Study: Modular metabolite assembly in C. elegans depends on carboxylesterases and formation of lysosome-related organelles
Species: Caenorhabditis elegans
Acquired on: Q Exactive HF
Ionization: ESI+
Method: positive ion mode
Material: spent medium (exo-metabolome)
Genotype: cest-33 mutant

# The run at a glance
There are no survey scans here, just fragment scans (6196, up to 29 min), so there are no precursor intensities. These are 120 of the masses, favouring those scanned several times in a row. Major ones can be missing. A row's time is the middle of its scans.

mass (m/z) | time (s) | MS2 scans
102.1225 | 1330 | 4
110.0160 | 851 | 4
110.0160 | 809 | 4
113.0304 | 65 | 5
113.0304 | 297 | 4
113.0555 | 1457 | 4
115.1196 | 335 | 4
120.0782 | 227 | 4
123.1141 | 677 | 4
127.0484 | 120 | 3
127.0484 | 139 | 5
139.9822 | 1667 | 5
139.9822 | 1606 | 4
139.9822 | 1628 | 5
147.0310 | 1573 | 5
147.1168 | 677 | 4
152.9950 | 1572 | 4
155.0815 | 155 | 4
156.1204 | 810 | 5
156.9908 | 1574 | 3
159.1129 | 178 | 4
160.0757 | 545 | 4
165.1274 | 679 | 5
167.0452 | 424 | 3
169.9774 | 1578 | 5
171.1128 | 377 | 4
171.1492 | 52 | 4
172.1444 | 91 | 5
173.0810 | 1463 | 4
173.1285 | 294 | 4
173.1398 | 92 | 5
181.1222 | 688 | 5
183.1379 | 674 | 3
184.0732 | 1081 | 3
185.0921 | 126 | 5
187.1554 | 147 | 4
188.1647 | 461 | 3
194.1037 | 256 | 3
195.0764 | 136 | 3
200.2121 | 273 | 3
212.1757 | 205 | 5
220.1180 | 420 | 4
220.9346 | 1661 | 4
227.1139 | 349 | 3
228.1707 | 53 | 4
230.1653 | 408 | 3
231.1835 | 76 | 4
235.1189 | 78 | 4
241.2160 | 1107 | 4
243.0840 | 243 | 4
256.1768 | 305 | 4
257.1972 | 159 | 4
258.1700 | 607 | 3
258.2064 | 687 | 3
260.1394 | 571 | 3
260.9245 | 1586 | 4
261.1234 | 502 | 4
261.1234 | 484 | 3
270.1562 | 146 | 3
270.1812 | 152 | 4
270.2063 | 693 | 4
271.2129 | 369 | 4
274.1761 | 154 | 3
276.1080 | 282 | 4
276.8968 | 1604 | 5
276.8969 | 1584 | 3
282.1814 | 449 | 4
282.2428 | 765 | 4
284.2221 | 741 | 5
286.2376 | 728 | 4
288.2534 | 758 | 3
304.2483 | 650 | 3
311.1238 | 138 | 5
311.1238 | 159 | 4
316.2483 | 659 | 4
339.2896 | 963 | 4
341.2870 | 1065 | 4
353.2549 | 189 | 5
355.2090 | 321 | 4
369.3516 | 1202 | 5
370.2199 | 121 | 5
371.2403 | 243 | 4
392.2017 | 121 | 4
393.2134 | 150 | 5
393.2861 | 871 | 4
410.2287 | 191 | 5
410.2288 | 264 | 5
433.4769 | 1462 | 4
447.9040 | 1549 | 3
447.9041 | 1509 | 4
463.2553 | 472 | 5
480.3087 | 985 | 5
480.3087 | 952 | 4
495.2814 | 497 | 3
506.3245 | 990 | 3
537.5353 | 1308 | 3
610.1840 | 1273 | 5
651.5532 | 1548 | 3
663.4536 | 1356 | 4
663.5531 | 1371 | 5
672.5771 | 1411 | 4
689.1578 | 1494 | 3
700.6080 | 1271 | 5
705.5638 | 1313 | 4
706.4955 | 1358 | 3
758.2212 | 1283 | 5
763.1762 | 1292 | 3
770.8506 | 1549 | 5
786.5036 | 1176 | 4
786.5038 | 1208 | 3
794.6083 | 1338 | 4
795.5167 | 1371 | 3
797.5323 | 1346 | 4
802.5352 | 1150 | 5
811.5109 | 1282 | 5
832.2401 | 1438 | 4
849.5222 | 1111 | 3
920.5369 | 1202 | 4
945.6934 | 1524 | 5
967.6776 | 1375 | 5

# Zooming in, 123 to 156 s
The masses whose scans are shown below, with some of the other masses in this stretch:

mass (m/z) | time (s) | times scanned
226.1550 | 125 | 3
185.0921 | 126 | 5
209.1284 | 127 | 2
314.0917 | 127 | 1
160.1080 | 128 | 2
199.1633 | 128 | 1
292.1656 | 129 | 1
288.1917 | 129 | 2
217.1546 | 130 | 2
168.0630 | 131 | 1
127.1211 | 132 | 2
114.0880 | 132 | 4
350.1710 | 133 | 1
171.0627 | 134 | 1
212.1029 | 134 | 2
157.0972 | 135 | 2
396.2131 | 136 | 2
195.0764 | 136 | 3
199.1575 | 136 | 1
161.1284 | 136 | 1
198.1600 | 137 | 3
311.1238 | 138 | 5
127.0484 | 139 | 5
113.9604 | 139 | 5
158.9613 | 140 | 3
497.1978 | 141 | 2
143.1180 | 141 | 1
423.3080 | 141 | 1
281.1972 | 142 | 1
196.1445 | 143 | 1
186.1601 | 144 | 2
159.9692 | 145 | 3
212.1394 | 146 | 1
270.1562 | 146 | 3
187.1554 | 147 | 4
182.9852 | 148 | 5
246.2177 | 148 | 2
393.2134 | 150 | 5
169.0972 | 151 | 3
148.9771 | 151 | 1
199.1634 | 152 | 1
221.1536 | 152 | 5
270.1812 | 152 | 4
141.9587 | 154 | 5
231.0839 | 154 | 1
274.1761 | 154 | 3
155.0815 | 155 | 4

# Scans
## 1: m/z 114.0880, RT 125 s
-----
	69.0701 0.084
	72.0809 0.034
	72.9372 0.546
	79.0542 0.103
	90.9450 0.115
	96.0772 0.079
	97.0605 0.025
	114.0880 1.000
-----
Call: Losses from the precursor: H2O to 96.0772. No confident formula. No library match.

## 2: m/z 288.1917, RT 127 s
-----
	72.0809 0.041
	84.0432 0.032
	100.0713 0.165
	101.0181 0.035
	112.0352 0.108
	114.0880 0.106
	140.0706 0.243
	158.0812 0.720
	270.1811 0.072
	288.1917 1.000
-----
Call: [M+H]+ of C13H25N3O4; best candidate, uncertain: N1-succinyl,N8-acetylspermidine, CC(=O)NCCCCNCCCNC(=O)CCC(=O)O.
Possible structures for C13H25N3O4 [M+H]+ (probability): N1-succinyl,N8-acetylspermidine, CC(=O)NCCCCNCCCNC(=O)CCC(=O)O: 0.60 | N1-acetyl,N8-succinylspermidine, CC(=O)NCCCNCCCCNC(=O)CCC(=O)O: 0.10 | other: 0.30
Assigned peaks: 288.1917: C13H26N3O4+ precursor | 270.1811: C13H24N3O3+ loss of H2O | 158.0812: C7H12NO3+ loss of C6H14N2O | 140.0706: C7H10NO2+ loss of C6H16N2O2 | 84.0432: C4H6NO+ | 72.0809: C4H10N+

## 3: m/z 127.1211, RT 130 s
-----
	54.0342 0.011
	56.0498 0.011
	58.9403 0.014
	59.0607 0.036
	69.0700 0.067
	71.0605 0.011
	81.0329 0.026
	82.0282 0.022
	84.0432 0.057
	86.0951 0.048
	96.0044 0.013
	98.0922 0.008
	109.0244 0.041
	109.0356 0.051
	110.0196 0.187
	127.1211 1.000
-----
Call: Small ions: 71.0605 C3H7N2+. No confident formula. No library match.

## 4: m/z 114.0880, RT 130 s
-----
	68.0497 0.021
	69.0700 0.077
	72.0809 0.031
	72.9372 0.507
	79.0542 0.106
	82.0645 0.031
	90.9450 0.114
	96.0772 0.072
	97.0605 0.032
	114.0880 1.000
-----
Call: Losses from the precursor: H2O to 96.0772. No confident formula. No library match.

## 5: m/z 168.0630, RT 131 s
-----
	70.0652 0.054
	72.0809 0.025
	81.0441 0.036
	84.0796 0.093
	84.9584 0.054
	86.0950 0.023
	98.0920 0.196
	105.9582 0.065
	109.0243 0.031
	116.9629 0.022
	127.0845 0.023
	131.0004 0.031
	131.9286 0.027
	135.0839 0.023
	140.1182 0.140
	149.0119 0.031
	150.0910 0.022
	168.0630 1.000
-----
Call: Best ion formula, uncertain: C6H11NNaO3+. This ion alone may not settle the call.

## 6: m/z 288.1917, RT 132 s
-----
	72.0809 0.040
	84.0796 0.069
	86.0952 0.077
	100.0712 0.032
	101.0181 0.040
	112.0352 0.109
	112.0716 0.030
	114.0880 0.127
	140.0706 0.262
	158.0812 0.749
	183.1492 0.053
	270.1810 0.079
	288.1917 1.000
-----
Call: [M+H]+ of C13H25N3O4; best candidate, uncertain: N1-succinyl,N8-acetylspermidine, CC(=O)NCCCCNCCCNC(=O)CCC(=O)O.
Possible structures for C13H25N3O4 [M+H]+ (probability): N1-succinyl,N8-acetylspermidine, CC(=O)NCCCCNCCCNC(=O)CCC(=O)O: 0.60 | N1-acetyl,N8-succinylspermidine, CC(=O)NCCCNCCCCNC(=O)CCC(=O)O: 0.10 | other: 0.30
Assigned peaks: 288.1917: C13H26N3O4+ precursor | 270.1810: C13H24N3O3+ loss of H2O | 183.1492: C10H19N2O+ loss of C3H7NO3 | 158.0812: C7H12NO3+ loss of C6H14N2O | 140.0706: C7H10NO2+ loss of C6H16N2O2 | 86.0952: C5H12N+ | 84.0796: C5H10N+ | 72.0809: C4H10N+

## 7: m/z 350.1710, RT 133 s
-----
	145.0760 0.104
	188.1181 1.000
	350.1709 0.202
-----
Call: C17H24N3O5+; most likely C17H23N3O5 as [M+H]+. No structure assigned.
Assigned peaks: 350.1709: C17H24N3O5+ precursor | 188.1181: C11H14N3+ loss of C6H10O5 | 145.0760: C9H9N2+

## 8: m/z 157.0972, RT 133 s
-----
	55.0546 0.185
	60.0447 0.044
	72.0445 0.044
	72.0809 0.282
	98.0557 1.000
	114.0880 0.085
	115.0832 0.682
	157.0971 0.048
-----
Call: Ion formula C7H13N2O2+; adduct and structure open. May be an in-source fragment. Much of the strong signal is not assigned to this ion.

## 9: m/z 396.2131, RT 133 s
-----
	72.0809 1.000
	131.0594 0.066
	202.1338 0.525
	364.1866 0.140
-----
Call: Best ion formula, uncertain: C19H30N3O6+.
Assigned peaks: 202.1338: C12H16N3+ loss of C7H14O6 | 131.0594: C8H7N2+ | 72.0809: C4H10N+

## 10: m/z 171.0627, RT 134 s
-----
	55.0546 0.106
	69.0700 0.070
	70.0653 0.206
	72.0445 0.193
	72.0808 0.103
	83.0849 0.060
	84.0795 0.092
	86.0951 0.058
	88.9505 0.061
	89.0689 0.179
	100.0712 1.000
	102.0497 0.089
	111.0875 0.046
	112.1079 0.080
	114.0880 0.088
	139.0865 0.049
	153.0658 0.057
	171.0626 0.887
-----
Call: Small ions: 83.0849 C6H11+, 69.0700 C5H9+. No confident formula. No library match.

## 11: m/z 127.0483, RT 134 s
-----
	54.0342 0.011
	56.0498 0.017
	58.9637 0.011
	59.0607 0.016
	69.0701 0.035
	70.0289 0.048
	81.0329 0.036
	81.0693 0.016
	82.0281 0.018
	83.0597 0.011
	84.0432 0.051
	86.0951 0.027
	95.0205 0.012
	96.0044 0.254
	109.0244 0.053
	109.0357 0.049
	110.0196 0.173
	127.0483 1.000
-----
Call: Losses from the precursor: HNCO to 84.0432. Small ions: 82.0281 C4H4NO+, 81.0329 C5H5O+. No confident formula. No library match.

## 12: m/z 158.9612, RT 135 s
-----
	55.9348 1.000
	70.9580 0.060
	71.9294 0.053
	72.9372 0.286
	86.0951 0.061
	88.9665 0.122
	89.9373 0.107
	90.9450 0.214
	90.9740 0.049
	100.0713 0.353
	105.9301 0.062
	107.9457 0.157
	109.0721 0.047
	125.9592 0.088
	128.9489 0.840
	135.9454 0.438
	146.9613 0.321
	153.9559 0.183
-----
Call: Likely inorganic or metal-containing ion.

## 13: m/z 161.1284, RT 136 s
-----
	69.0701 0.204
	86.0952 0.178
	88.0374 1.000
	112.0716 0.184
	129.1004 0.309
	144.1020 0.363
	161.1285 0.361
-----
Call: Best ion formula, uncertain: C7H17N2O2+. This ion alone may not settle the call. Much of the strong signal is not assigned to this ion.

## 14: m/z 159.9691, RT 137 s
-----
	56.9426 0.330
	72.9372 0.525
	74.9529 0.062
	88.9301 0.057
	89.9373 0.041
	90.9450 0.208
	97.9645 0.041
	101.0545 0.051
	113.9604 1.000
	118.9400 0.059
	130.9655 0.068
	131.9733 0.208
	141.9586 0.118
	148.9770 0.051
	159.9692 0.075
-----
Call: Likely inorganic or metal-containing ion.

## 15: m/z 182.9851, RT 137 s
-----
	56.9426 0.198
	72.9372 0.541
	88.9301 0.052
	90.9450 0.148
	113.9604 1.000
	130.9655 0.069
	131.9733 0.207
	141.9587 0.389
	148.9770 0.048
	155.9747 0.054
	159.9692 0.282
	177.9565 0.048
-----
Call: Likely inorganic or metal-containing ion.

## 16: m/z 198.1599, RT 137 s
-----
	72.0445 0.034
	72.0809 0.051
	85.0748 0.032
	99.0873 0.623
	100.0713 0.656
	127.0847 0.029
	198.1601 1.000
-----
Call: Ion formula C10H20N3O+; adduct and structure open. A better scan would help confirm this. Much of the strong signal is not assigned to this ion.

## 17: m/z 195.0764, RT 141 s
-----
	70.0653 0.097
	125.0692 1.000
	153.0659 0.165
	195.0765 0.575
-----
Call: Ion formula C9H11N2O3+; adduct and structure open. This ion alone may not settle the call. Much of the strong signal is not assigned to this ion.

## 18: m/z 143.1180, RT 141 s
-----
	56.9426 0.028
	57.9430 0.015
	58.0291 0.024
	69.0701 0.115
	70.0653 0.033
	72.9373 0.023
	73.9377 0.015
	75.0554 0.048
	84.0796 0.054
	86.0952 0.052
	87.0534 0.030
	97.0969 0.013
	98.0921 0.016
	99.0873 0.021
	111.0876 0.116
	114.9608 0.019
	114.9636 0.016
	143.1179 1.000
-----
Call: C7H15N2O+; most likely C7H14N2O as [M+H]+. No structure assigned.
Assigned peaks: 143.1179: C7H15N2O+ precursor | 86.0952: C5H12N+ loss of C2H3NO | 84.0796: C5H10N+ loss of C2H5NO | 75.0554: C2H7N2O+ loss of C5H8 | 70.0653: C4H8N+ loss of C3H7NO | 69.0701: C5H9+ loss of C2H6N2O | 58.0291: C2H4NO+ loss of C5H11N

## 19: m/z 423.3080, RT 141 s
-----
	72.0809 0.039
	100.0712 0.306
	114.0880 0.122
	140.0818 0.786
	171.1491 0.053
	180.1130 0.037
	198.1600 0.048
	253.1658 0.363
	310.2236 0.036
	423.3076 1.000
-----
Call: Small ions: 171.1491 C9H19N2O+, 140.0818 C6H10N3O+. No confident formula. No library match.

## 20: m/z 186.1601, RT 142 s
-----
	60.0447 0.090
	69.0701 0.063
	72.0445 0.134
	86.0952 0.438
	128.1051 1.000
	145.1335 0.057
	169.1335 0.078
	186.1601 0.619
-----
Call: C9H20N3O+; most likely C9H19N3O as [M+H]+. No structure assigned.

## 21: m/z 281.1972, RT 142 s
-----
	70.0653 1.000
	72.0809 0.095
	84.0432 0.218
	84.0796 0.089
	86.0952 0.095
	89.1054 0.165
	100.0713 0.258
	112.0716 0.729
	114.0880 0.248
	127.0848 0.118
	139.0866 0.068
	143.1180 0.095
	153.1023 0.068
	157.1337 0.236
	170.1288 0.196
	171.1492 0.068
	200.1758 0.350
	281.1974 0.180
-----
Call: Small ions: 72.0809 C4H10N+, 70.0653 C4H8N+. No confident formula. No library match.

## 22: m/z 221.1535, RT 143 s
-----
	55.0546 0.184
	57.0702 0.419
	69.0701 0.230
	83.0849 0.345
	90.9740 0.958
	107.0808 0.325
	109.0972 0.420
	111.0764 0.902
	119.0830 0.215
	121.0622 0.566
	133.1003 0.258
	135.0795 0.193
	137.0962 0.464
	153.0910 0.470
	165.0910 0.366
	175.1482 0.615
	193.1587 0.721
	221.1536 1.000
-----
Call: C14H21O2+; most likely C14H20O2 as [M+H]+. No structure assigned.
Possible structures for C14H20O2 [M+H]+ (probability): 2,6-Di-tert-butyl-1,4-benzoquinone, CC(C)(C)C1=CC(=O)C=C(C(C)(C)C)C1=O: 0.22 | 3,5-Di-tert-butyl-o-benzoquinone, CC(C)(C)C1=CC(=O)C(=O)C(C(C)(C)C)=C1: 0.07 | CC(C)(C)C1=CC(=O)C(C(C)(C)C)=CC1=O: 0.05 | other: 0.66
Assigned peaks: 221.1536: C14H21O2+ precursor | 193.1587: C13H21O+ loss of CO | 175.1482: C13H19+ loss of CH2O2 | 165.0910: C10H13O2+ loss of C4H8 | 153.0910: C9H13O2+ loss of C5H8 | 137.0962: C9H13O+ loss of C5H8O | 135.0795: C9H11O+ loss of C5H10O | 133.1003: C10H13+ loss of C4H8O2 | 83.0849: C6H11+ loss of C8H10O2 | 69.0701: C5H9+ loss of C9H12O2 | 57.0702: C4H9+ loss of C10H12O2 | 55.0546: C4H7+ loss of C10H14O2

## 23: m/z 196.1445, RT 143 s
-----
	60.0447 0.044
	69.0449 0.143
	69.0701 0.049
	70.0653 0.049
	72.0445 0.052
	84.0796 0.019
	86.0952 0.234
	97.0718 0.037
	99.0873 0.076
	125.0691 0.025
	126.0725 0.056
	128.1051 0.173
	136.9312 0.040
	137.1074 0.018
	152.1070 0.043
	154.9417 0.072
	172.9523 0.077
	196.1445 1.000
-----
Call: [M+H]+ of C10H17N3O; best candidate, uncertain: N-(5-imidazol-1-ylpentyl)acetamide, CC(=O)NCCCCCn1ccnc1.
Possible structures for C10H17N3O [M+H]+ (probability): N-(5-imidazol-1-ylpentyl)acetamide, CC(=O)NCCCCCn1ccnc1: 0.66 | other: 0.34
Assigned peaks: 196.1445: C10H18N3O+ precursor | 152.1070: C9H14NO+ loss of CH4N2 | 137.1074: C8H13N2+ loss of C2H5NO | 86.0952: C5H12N+ loss of C5H6N2O | 84.0796: C5H10N+ loss of C5H8N2O | 72.0445: C3H6NO+ loss of C7H12N2 | 70.0653: C4H8N+ loss of C6H10N2O | 69.0701: C5H9+ loss of C5H9N3O | 69.0449: C3H5N2+ loss of C7H13NO | 60.0447: C2H6NO+ loss of C8H12N2

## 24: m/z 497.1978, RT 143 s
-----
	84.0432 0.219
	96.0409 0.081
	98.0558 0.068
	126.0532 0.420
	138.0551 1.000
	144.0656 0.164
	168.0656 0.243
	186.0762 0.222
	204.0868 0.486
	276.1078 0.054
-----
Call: [M+H]+ of C19H32N2O13; probably (NAG)(NAM)-None, CC(=O)NC1C(OC2C(CO)OC(O)C(NC(C)=O)C2OC(C)C(=O)O)OC(CO)C(O)C1O or a near isomer. Likely class: Organooxygen compounds.
Possible structures for C19H32N2O13 [M+H]+ (probability): (NAG)(NAM)-None, CC(=O)NC1C(OC2C(CO)OC(O)C(NC(C)=O)C2OC(C)C(=O)O)OC(CO)C(O)C1O: 0.24 | beta-MurNAc-(1->4)-GlcpNAc, CC(=O)NC1C(O)OC(CO)C(OC2OC(CO)C(O)C(OC(C)C(=O)O)C2NC(C)=O)C1O: 0.15 | other: 0.61
Assigned peaks: 204.0868: C8H14NO5+ | 186.0762: C8H12NO4+ | 168.0656: C8H10NO3+ | 144.0656: C6H10NO3+ | 138.0551: C7H8NO2+ | 84.0432: C4H6NO+

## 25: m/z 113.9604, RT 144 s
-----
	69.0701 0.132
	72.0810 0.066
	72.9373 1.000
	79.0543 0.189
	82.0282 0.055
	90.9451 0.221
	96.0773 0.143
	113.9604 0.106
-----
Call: No confident formula. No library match.

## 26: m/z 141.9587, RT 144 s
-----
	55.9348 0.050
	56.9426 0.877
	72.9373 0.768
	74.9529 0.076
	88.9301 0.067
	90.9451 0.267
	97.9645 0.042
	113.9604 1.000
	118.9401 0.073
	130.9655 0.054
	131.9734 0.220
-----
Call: Likely inorganic or metal-containing ion.

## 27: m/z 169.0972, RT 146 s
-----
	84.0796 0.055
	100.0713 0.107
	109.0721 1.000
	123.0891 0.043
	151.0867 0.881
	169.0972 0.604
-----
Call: Ion formula C8H13N2O2+; adduct and structure open. This ion alone may not settle the call.

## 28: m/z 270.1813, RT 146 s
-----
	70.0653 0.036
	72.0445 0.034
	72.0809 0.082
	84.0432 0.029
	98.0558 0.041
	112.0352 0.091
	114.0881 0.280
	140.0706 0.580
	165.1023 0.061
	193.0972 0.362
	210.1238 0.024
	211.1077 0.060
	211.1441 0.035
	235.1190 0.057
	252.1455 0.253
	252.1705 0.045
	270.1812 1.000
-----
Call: Best ion formula, uncertain: C13H24N3O3+. This ion alone may not settle the call.
Assigned peaks: 270.1812: C13H24N3O3+ precursor | 252.1705: C13H22N3O2+ loss of H2O | 252.1455: C13H20N2O3+• | 211.1441: C11H19N2O2+ loss of C2H5NO | 211.1077: C10H15N2O3+ loss of C3H9N | 210.1238: C10H16N3O2+ loss of C3H8O | 193.0972: C10H13N2O2+ | 165.1023: C9H13N2O+ loss of C4H11NO2 | 140.0706: C7H10NO2+ loss of C6H14N2O | 84.0432: C4H6NO+ loss of C9H18N2O2 | 72.0809: C4H10N+ loss of C9H14N2O3 | 72.0445: C3H6NO+ loss of C10H18N2O2 | 70.0653: C4H8N+

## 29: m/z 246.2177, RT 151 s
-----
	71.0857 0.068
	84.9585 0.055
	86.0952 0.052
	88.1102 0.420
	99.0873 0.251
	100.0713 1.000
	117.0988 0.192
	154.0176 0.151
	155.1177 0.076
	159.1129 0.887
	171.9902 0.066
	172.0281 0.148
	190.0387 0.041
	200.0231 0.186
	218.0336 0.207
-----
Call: Small ions: 71.0857 C5H11+. No confident formula. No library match.

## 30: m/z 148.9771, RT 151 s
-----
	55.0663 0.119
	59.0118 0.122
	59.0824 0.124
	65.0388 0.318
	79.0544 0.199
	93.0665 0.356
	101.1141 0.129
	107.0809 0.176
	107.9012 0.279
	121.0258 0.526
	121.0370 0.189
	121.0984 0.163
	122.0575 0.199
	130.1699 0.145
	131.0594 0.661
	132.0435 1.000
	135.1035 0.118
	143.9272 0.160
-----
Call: No confident formula. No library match.

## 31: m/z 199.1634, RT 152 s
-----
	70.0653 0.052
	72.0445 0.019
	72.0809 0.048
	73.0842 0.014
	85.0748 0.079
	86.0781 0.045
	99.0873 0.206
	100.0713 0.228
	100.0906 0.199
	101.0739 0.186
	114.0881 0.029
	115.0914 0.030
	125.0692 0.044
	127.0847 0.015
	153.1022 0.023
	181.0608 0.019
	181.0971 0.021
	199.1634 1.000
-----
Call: No confident formula. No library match.

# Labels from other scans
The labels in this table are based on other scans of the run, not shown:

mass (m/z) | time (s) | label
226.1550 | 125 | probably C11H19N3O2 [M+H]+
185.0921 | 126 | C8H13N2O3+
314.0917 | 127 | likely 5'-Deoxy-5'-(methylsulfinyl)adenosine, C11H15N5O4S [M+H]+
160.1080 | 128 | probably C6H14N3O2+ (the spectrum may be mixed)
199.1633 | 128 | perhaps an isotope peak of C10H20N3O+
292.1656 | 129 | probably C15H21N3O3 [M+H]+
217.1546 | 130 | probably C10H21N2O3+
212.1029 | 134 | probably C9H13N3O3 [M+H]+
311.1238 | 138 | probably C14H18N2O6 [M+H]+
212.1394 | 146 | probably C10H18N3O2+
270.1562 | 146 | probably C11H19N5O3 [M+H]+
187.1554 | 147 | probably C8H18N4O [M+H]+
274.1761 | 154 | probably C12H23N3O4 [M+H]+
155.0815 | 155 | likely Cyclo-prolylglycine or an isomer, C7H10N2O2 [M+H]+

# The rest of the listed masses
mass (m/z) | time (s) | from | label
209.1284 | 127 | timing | probably [M+H-NH3]+ of the molecule that gives 226.1550 (C11H19N3O2)
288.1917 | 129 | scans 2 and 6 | tentatively N1-succinyl,N8-acetylspermidine, C13H25N3O4 [M+H]+
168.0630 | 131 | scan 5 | tentatively C6H11NNaO3+
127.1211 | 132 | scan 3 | no label
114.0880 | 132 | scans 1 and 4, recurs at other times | no label (perhaps background, or a peak's tail)
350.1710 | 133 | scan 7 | probably C17H23N3O5 [M+H]+
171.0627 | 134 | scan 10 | no label
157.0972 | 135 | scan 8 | probably C7H13N2O2+ (the spectrum may be mixed)
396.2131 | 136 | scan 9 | tentatively C19H30N3O6+
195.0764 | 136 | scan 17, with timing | probably [M+H-NH3]+ of the molecule that gives 212.1029 (C9H13N3O3)
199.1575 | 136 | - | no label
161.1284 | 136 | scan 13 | tentatively C7H17N2O2+ (the spectrum may be mixed)
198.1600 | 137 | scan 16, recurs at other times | probably C10H20N3O+ (the spectrum may be mixed) (perhaps background, or a peak's tail)
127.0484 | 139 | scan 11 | no label
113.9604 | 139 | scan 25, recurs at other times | no label (perhaps background, or a peak's tail)
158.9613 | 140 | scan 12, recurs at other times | probably an inorganic or metal-containing ion (perhaps background, or a peak's tail)
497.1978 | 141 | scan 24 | likely (NAG)(NAM)-None or an isomer, C19H32N2O13 [M+H]+
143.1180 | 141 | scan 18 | probably C7H14N2O [M+H]+
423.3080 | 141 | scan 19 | no label
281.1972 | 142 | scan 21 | no label
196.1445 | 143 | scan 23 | tentatively N-(5-imidazol-1-ylpentyl)acetamide, C10H17N3O [M+H]+
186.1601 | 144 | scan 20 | probably C9H19N3O [M+H]+
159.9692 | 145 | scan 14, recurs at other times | probably an inorganic or metal-containing ion (perhaps background, or a peak's tail)
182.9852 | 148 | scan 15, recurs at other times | probably an inorganic or metal-containing ion (perhaps background, or a peak's tail)
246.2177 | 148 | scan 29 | no label
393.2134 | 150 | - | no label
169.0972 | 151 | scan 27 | probably C8H13N2O2+
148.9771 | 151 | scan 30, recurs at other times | no label (perhaps background, or a peak's tail)
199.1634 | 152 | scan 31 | no label
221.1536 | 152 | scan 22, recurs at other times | probably C14H20O2 [M+H]+ (perhaps background, or a peak's tail)
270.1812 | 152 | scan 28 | tentatively C13H24N3O3+
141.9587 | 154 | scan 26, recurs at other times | probably an inorganic or metal-containing ion (perhaps background, or a peak's tail)
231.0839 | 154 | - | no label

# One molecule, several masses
- At 125 s, 2 masses probably come from one molecule, C11H19N3O2: 226.1550 [M+H]+ and 209.1284 [M+H-NH3]+.
- At 134 s, 2 masses probably come from one molecule, C9H13N3O3: 212.1029 [M+H]+ and 195.0764 [M+H-NH3]+.